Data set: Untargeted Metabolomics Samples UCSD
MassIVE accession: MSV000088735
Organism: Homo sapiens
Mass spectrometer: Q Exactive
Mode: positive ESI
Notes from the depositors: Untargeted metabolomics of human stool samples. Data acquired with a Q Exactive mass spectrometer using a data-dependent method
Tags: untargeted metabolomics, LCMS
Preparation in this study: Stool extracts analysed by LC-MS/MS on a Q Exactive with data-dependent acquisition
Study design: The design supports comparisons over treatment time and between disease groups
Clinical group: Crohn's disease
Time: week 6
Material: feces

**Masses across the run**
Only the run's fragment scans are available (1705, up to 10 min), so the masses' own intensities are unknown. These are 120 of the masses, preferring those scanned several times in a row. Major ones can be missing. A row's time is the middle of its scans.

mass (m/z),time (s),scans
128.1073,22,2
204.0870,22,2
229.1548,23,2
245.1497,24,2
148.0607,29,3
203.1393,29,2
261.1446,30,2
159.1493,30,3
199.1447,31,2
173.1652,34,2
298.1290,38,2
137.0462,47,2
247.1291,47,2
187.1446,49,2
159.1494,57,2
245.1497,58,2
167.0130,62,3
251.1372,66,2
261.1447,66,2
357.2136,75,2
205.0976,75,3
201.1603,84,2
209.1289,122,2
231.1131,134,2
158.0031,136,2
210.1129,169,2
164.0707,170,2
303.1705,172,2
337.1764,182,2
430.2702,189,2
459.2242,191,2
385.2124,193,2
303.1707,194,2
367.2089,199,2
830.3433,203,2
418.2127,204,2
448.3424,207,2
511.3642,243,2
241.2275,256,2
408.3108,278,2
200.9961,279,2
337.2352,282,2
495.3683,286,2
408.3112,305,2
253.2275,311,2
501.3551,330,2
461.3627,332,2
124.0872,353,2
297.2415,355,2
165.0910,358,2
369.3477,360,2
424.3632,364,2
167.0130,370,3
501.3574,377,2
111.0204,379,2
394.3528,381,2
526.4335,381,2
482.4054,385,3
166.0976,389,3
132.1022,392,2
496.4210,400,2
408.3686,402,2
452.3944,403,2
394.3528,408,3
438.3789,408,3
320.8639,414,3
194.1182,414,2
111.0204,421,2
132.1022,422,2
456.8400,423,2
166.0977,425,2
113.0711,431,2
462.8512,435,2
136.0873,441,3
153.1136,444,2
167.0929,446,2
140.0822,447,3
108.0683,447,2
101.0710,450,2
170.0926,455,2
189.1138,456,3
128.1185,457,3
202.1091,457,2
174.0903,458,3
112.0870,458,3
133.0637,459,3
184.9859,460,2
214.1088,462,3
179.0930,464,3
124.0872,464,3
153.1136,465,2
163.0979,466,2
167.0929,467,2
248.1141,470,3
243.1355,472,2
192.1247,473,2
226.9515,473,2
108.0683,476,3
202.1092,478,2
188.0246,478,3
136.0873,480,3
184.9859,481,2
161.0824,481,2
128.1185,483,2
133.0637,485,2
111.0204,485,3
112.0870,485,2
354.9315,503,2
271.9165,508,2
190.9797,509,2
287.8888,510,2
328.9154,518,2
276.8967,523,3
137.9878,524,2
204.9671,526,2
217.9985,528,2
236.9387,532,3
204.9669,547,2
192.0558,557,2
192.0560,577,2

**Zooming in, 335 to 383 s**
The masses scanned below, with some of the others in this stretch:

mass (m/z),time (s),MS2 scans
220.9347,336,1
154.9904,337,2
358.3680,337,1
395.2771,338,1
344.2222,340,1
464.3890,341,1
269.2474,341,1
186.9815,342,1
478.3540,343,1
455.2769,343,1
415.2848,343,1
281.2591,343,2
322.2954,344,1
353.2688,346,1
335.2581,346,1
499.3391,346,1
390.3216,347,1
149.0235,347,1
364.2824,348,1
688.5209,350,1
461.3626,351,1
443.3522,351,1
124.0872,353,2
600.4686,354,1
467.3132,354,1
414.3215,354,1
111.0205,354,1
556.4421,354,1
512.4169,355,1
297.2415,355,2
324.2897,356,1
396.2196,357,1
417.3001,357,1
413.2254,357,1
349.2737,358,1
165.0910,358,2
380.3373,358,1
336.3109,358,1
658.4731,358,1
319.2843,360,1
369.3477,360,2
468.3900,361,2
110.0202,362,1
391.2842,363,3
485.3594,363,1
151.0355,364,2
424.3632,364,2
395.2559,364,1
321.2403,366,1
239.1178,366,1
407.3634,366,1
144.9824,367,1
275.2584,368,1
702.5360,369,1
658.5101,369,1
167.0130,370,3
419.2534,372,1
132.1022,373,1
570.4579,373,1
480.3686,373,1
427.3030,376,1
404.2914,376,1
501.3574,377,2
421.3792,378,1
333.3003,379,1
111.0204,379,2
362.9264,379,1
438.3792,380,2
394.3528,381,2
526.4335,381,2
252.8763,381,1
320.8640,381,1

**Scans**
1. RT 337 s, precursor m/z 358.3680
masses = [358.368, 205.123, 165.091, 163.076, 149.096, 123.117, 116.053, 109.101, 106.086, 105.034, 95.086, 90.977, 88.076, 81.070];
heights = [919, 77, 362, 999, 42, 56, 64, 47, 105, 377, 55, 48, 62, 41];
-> The ion is C22H48NO2+. A better scan would help confirm this.

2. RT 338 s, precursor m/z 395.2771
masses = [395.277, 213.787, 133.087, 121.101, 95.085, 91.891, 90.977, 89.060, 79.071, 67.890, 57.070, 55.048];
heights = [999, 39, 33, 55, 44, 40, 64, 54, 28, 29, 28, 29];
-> Tentative composition C21H40NaO5+. This ion alone may not settle the call.

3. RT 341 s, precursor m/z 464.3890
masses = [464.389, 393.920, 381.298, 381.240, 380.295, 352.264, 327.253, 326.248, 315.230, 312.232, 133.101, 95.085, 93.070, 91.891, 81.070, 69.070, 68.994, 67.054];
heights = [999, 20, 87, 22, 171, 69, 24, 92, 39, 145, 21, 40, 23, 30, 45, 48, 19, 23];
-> Tentative composition C32H50NO+.
Assigned peaks:
- m/z 67.054 C5H7+
- m/z 69.070 C5H9+
- m/z 81.070 C6H9+
- m/z 93.070 C7H9+
- m/z 95.085 C7H11+
- m/z 133.101 C10H13+
- m/z 312.232 C21H30NO+
- m/z 326.248 C22H32NO+
- m/z 352.264 C24H34NO+
- m/z 380.295 C26H38NO+
- m/z 464.389 C32H50NO+ precursor

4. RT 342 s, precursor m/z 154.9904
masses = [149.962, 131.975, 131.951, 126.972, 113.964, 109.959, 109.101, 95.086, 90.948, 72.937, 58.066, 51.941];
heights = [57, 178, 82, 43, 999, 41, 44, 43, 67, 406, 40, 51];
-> Reads as inorganic or metal-containing ion.

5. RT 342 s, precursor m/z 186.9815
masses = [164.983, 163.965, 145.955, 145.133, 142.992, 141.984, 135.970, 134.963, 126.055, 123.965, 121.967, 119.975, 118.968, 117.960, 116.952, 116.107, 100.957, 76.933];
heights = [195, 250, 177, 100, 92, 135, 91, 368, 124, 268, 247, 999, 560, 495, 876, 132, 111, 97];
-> Reads as inorganic or metal-containing ion.

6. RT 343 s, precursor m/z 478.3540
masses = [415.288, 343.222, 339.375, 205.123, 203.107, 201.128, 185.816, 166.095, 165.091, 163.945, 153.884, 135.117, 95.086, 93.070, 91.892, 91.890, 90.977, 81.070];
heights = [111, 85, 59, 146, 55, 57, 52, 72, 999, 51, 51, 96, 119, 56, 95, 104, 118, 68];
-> C28H48NO5+; most likely C28H44O5 as [M+NH4]+. No structure assigned.
Assigned peaks:
- m/z 81.070 C6H9+
- m/z 93.070 C7H9+
- m/z 95.086 C7H11+
- m/z 135.117 C10H15+
- m/z 165.091 C10H13O2+
- m/z 201.128 C14H17O+
- m/z 203.107 C13H15O2+
- m/z 205.123 C13H17O2+

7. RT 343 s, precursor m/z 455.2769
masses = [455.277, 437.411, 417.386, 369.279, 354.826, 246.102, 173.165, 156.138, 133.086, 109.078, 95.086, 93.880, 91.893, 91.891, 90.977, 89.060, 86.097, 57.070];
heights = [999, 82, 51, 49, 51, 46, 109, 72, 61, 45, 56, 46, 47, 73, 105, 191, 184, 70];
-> Small ions: 173.165 C9H21N2O+, 156.138 C9H18NO+, 133.086 C6H13O3+, 95.086 C7H11+, 89.060 C4H9O2+, 86.097 C5H12N+, 57.070 C4H9+. Often a marker: 133.086 (polyethylene glycol unit), 89.060 (polyethylene glycol unit), 86.097 (leucine or isoleucine immonium); isomers are possible. No confident formula. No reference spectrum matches.

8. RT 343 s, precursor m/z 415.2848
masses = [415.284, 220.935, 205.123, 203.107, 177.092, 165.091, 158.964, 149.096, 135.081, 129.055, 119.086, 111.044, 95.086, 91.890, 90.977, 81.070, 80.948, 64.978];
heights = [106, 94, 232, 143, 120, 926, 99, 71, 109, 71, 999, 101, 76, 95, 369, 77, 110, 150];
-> C26H39O4+; most likely C26H38O4 as [M+H]+. No structure assigned. Class: Prenol lipids.
Assigned peaks:
- m/z 81.070 C6H9+
- m/z 95.086 C7H11+
- m/z 111.044 C6H7O2+
- m/z 119.086 C9H11+
- m/z 129.055 C6H9O3+
- m/z 135.081 C9H11O+
- m/z 149.096 C10H13O+
- m/z 165.091 C10H13O2+
- m/z 177.092 C11H13O2+
- m/z 203.107 C13H15O2+
- m/z 205.123 C13H17O2+
- m/z 415.284 C26H39O4+ precursor
Structure candidates for C26H38O4 [M+H]+, most likely first:
- 0.49 11'-Carboxy-alpha-tocotrienol, CC(=CCCC1(C)CCc2c(C)c(O)c(C)c(C)c2O1)CCC=C(C)CCC(=O)O
- 0.51 something else

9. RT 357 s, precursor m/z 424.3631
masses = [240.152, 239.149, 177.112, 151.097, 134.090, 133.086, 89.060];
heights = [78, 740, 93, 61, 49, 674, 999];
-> Likely Laureth-5, CCCCCCCCCCCCOCCOCCOCCOCCOCCO or a close isomer (C22H46O6, [M+NH4]+). Class: Organooxygen compounds.
Assigned peaks:
- m/z 151.097 C6H15O4+
- m/z 239.149 C10H23O6+
Structure candidates for C22H46O6 [M+NH4]+, most likely first:
- 0.49 Laureth-5, CCCCCCCCCCCCOCCOCCOCCOCCOCCO
- 0.17 CCCCCCCCCCC(C)OCCOCCOCCOCCOCCO
- 0.09 CCCCCCCCCC(CC)OCCOCCOCCOCCOCCO
- 0.04 CCCCCCCC(CCCC)OCCOCCOCCOCCOCCO
- 0.21 something else

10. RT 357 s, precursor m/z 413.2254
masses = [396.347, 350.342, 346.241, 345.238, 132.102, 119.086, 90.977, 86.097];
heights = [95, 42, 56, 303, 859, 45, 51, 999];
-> Small ions: 132.102 C6H14NO2+, 86.097 C5H12N+. Often a marker: 86.097 (leucine or isoleucine immonium); isomers are possible. No confident formula. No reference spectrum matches.

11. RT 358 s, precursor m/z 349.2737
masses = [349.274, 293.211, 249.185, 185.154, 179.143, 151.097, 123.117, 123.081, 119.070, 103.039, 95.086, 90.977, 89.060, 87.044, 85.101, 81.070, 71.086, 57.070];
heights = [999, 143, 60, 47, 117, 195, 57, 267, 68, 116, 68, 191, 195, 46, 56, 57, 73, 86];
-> Tentative composition C22H37O3+.
Assigned peaks:
- m/z 57.070 C4H9+
- m/z 71.086 C5H11+
- m/z 81.070 C6H9+
- m/z 85.101 C6H13+
- m/z 87.044 C4H7O2+
- m/z 95.086 C7H11+
- m/z 103.039 C4H7O3+
- m/z 119.070 C5H11O3+
- m/z 123.081 C8H11O+
- m/z 123.117 C9H15+
- m/z 179.143 C12H19O+
- m/z 185.154 C11H21O2+
- m/z 249.185 C16H25O2+
- m/z 293.211 C18H29O3+
- m/z 349.274 C22H37O3+ precursor

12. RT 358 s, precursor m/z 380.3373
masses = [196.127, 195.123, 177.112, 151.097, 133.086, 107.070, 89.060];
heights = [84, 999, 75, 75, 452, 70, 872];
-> [M+NH4]+ of C20H42O5; a weak lead is 3,6,9,12-Tetraoxatetracosan-1-ol, CCCCCCCCCCCCOCCOCCOCCOCCO or something close to it. Class: Organooxygen compounds.
Assigned peaks:
- m/z 107.070 C4H11O3+
- m/z 151.097 C6H15O4+
- m/z 195.123 C8H19O5+

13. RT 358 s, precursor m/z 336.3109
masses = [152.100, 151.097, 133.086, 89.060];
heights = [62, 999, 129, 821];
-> Likely Triethylene Glycol Monododecyl Ether, CCCCCCCCCCCCOCCOCCOCCO or a close isomer (C18H38O4, [M+NH4]+). Class: Organooxygen compounds.
Assigned peaks:
- m/z 151.097 C6H15O4+

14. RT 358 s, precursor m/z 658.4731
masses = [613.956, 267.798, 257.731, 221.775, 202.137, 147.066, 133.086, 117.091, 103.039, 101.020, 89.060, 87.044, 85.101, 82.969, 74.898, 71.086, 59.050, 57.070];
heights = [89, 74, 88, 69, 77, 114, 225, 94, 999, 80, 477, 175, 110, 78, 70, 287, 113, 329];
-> [M+NH4]+ of C32H64O12; a weak lead is CCCCCCCCCCCCOCCOCCOCCOCCOCCOCCOCCOCCOCCOCC(=O)O or something close to it.
Assigned peaks:
- m/z 57.070 C4H9+
- m/z 59.050 C3H7O+
- m/z 71.086 C5H11+
- m/z 85.101 C6H13+
- m/z 87.044 C4H7O2+
- m/z 89.060 C4H9O2+
- m/z 103.039 C4H7O3+
- m/z 117.091 C6H13O2+
- m/z 133.086 C6H13O3+
- m/z 147.066 C6H11O4+

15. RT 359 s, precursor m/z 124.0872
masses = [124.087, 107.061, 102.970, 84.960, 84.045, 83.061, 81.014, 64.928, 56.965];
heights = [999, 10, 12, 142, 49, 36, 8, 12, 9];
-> Tentative composition C6H10N3+. The call may need more than this one scan.

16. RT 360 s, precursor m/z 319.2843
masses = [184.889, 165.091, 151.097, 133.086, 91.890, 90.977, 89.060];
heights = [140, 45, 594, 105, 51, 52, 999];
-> Comes out with scan 13, and the two masses fit one molecule, C18H38O4, as [M+NH4]+ there and [M+H]+ here. Likely Triethylene Glycol Monododecyl Ether, CCCCCCCCCCCCOCCOCCOCCO or a close isomer (C18H38O4, [M+H]+). Class: Organooxygen compounds.
Assigned peaks:
- m/z 151.097 C6H15O4+

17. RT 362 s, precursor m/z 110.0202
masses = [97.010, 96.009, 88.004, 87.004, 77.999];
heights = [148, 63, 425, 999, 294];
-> Reads as inorganic or metal-containing ion. A better scan would help confirm this.

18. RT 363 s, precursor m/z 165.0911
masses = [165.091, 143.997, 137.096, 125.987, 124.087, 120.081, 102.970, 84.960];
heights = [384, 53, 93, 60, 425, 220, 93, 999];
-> Small ions: 137.096 C9H13O+, 124.087 C6H10N3+, 120.081 C8H10N+. Often a marker: 120.081 (phenylalanine immonium); isomers are possible. No confident formula. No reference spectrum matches.

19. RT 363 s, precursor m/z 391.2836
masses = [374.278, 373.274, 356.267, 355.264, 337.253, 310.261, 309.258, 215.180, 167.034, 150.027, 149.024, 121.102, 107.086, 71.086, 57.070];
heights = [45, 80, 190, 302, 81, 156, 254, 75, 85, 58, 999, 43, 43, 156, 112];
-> Tentative composition C24H39O4+.
Assigned peaks:
- m/z 57.070 C4H9+
- m/z 71.086 C5H11+
- m/z 107.086 C8H11+
- m/z 121.102 C9H13+
- m/z 149.024 C8H5O3+
- m/z 167.034 C8H7O4+
- m/z 215.180 C16H23+
- m/z 309.258 C23H33+
- m/z 337.253 C24H33O+
- m/z 355.264 C24H35O2+
- m/z 373.274 C24H37O3+

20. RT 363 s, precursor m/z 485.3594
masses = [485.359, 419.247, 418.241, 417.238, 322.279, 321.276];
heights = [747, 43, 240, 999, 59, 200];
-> Tentative composition C29H50NaO4+. This ion alone may not settle the call. Some main peaks are unassigned, so the spectrum may be mixed.

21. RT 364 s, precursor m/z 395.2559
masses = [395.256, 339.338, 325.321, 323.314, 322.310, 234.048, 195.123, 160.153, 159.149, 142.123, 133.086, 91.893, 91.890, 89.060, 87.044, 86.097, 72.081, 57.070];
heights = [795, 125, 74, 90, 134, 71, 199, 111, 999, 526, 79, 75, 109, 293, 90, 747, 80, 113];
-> Small ions: 159.149 C8H19N2O+, 142.123 C8H16NO+, 133.086 C6H13O3+, 89.060 C4H9O2+, 87.044 C4H7O2+, 86.097 C5H12N+, 72.081 C4H10N+, 57.070 C4H9+. Often a marker: 89.060 (polyethylene glycol unit), 86.097 (leucine or isoleucine immonium); isomers are possible. No confident formula. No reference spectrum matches.

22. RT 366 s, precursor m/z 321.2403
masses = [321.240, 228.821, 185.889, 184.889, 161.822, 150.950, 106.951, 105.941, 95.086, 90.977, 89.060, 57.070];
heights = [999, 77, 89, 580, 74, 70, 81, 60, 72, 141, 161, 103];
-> Tentative composition C18H34NaO3+. A better scan would help confirm this.

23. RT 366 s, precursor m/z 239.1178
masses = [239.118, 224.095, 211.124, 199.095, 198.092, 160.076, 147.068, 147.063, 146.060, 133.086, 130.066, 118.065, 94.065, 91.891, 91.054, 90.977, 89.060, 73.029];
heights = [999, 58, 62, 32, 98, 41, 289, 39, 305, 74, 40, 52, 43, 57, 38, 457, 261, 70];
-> Tentative composition C15H15N2O+. The call may need more than this one scan.

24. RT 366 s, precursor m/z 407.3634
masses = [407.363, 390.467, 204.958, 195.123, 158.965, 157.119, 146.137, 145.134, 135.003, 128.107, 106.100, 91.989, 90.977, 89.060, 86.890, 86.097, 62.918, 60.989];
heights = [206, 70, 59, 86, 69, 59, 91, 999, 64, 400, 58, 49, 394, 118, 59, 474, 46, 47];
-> C25H47N2O2+; most likely C25H46N2O2 as [M+H]+. No structure assigned. A better scan would help confirm this.
Assigned peaks:
- m/z 86.097 C5H12N+
- m/z 128.107 C7H14NO+
- m/z 145.134 C7H17N2O+
- m/z 407.363 C25H47N2O2+ precursor
Structure candidates for C25H46N2O2 [M+H]+, most likely first:
- 0.13 CCCCCC=CCC=CCCCCCCCC(=O)NCCCCNC(=O)CC (in silico)
- 0.87 something else

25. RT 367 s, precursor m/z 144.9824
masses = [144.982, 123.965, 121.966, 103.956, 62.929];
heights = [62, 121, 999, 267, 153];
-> Reads as inorganic or metal-containing ion.

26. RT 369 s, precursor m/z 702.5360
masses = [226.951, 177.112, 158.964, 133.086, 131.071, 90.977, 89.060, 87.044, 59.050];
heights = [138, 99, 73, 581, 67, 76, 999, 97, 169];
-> [M+NH4]+ of C35H72O12; a weak lead is CCCCCCCCCCCCCOCCOCCOCCOCCOCCOCCOCCOCCOCCOCCOCCO or something close to it. Class: Organooxygen compounds.
Assigned peaks:
- m/z 59.050 C3H7O+
- m/z 87.044 C4H7O2+
- m/z 89.060 C4H9O2+
- m/z 131.071 C6H11O3+
- m/z 133.086 C6H13O3+
- m/z 177.112 C8H17O4+

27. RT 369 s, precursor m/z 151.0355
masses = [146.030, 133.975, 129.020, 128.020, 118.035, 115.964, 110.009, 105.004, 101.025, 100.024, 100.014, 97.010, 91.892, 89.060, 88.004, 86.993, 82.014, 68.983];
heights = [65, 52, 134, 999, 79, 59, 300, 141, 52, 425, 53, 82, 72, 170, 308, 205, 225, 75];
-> Likely magnesium adduct ion: MgC5H7N2O2+. A better scan would help confirm this.

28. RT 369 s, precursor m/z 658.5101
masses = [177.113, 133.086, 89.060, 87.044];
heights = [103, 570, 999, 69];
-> C33H72NO11+; most likely C33H68O11 as [M+NH4]+. No structure assigned. Class: Organooxygen compounds.
Assigned peaks:
- m/z 87.044 C4H7O2+
- m/z 89.060 C4H9O2+
- m/z 133.086 C6H13O3+
- m/z 177.113 C8H17O4+
Structure candidates for C33H68O11 [M+NH4]+, most likely first:
- 0.23 C13-Alcohol-10-ethoxylate, CCCCCCCCCCCCCOCCOCCOCCOCCOCCOCCOCCOCCOCCOCCO
- 0.20 CCCCCCCCCCCC(C)OCCOCCOCCOCCOCCOCCOCCOCCOCCOCCO
- 0.05 CC(C)CCCCCCCCCCOCCOCCOCCOCCOCCOCCOCCOCCOCCOCCO
- 0.52 something else

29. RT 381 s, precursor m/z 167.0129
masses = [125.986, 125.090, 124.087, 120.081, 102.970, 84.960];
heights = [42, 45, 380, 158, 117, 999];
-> Likely calcium adduct ion: CaC5H7N2O2+.

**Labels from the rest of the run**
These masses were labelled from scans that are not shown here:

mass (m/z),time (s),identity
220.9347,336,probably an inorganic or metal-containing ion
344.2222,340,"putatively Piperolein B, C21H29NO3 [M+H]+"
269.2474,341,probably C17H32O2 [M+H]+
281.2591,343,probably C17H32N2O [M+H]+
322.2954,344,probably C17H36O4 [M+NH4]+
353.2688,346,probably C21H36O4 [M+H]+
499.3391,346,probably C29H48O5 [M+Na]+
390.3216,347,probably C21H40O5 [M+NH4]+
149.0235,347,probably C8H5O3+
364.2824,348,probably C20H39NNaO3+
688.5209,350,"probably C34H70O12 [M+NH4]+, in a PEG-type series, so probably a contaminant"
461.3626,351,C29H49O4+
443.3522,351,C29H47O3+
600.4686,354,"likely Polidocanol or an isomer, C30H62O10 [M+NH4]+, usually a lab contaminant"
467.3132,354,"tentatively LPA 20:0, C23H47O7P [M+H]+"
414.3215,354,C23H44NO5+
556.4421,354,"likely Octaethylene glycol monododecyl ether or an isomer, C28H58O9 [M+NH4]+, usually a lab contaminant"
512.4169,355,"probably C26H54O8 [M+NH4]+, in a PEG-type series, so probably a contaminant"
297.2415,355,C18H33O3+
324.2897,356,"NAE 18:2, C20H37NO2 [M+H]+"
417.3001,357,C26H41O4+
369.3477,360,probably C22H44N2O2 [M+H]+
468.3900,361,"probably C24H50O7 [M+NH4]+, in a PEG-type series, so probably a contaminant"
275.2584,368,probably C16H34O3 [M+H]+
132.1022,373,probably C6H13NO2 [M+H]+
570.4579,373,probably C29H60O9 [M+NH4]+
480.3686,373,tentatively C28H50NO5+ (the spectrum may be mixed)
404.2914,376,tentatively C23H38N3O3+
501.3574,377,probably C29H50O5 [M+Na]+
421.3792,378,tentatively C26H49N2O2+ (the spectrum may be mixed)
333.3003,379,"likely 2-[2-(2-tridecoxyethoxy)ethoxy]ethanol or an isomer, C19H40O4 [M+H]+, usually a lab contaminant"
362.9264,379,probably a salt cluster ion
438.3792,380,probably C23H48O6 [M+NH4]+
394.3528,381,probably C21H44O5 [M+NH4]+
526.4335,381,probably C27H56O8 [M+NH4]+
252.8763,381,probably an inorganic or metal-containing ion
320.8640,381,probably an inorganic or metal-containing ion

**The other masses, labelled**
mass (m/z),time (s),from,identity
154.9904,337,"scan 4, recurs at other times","probably an inorganic or metal-containing ion (perhaps background, or a peak's tail)"
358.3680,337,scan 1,probably C22H48NO2+
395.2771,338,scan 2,tentatively C21H40NaO5+
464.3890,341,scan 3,tentatively C32H50NO+
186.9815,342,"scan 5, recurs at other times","probably an inorganic or metal-containing ion (perhaps background, or a peak's tail)"
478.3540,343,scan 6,probably C28H44O5 [M+NH4]+
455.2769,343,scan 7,not assigned
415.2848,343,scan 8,probably C26H38O4 [M+H]+
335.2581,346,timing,probably [M+H-H2O]+ of the molecule that gives 353.2688 (C21H36O4)
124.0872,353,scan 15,tentatively C6H10N3+
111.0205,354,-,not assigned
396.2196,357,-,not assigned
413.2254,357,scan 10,not assigned
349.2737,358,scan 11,tentatively C22H37O3+
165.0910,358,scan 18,not assigned
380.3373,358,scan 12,"tentatively 3,6,9,12-Tetraoxatetracosan-1-ol or an isomer, C20H42O5 [M+NH4]+, usually a lab contaminant"
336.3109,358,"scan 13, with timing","probably [M+NH4]+ of the molecule that gives 319.2843 (likely Triethylene Glycol Monododecyl Ether or an isomer), usually a lab contaminant"
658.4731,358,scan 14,"tentatively CCCCCCCCCCCCOCCOCCOCCOCCOCCOCCOCCOCCOCCOCC(=O)O or an isomer, C32H64O12 [M+NH4]+, usually a lab contaminant"
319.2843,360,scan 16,"likely Triethylene Glycol Monododecyl Ether or an isomer, C18H38O4 [M+H]+, usually a lab contaminant"
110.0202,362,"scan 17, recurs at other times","probably an inorganic or metal-containing ion (perhaps background, or a peak's tail)"
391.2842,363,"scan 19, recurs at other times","tentatively C24H39O4+ (perhaps background, or a peak's tail)"
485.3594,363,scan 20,tentatively C29H50NaO4+ (the spectrum may be mixed)
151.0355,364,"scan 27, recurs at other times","probably a magnesium adduct ion (perhaps background, or a peak's tail)"
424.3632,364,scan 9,"likely Laureth-5 or an isomer, C22H46O6 [M+NH4]+, usually a lab contaminant"
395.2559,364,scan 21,not assigned
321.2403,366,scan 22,tentatively C18H34NaO3+
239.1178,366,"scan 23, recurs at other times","tentatively C15H15N2O+ (perhaps background, or a peak's tail)"
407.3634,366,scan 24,probably C25H46N2O2 [M+H]+
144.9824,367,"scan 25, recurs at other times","probably an inorganic or metal-containing ion (perhaps background, or a peak's tail)"
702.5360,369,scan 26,"tentatively CCCCCCCCCCCCCOCCOCCOCCOCCOCCOCCOCCOCCOCCOCCOCCO or an isomer, C35H72O12 [M+NH4]+, usually a lab contaminant"
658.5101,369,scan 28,probably C33H68O11 [M+NH4]+
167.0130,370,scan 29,probably a calcium adduct ion
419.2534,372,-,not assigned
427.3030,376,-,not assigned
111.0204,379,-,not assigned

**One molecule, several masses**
- At 346 s, 2 masses probably come from one molecule, C21H36O4: 353.2688 [M+H]+ and 335.2581 [M+H-H2O]+.
- At 360 s, 2 masses probably come from one molecule, likely Triethylene Glycol Monododecyl Ether or an isomer (C18H38O4), usually a lab contaminant: 319.2843 [M+H]+ and 336.3109 [M+NH4]+.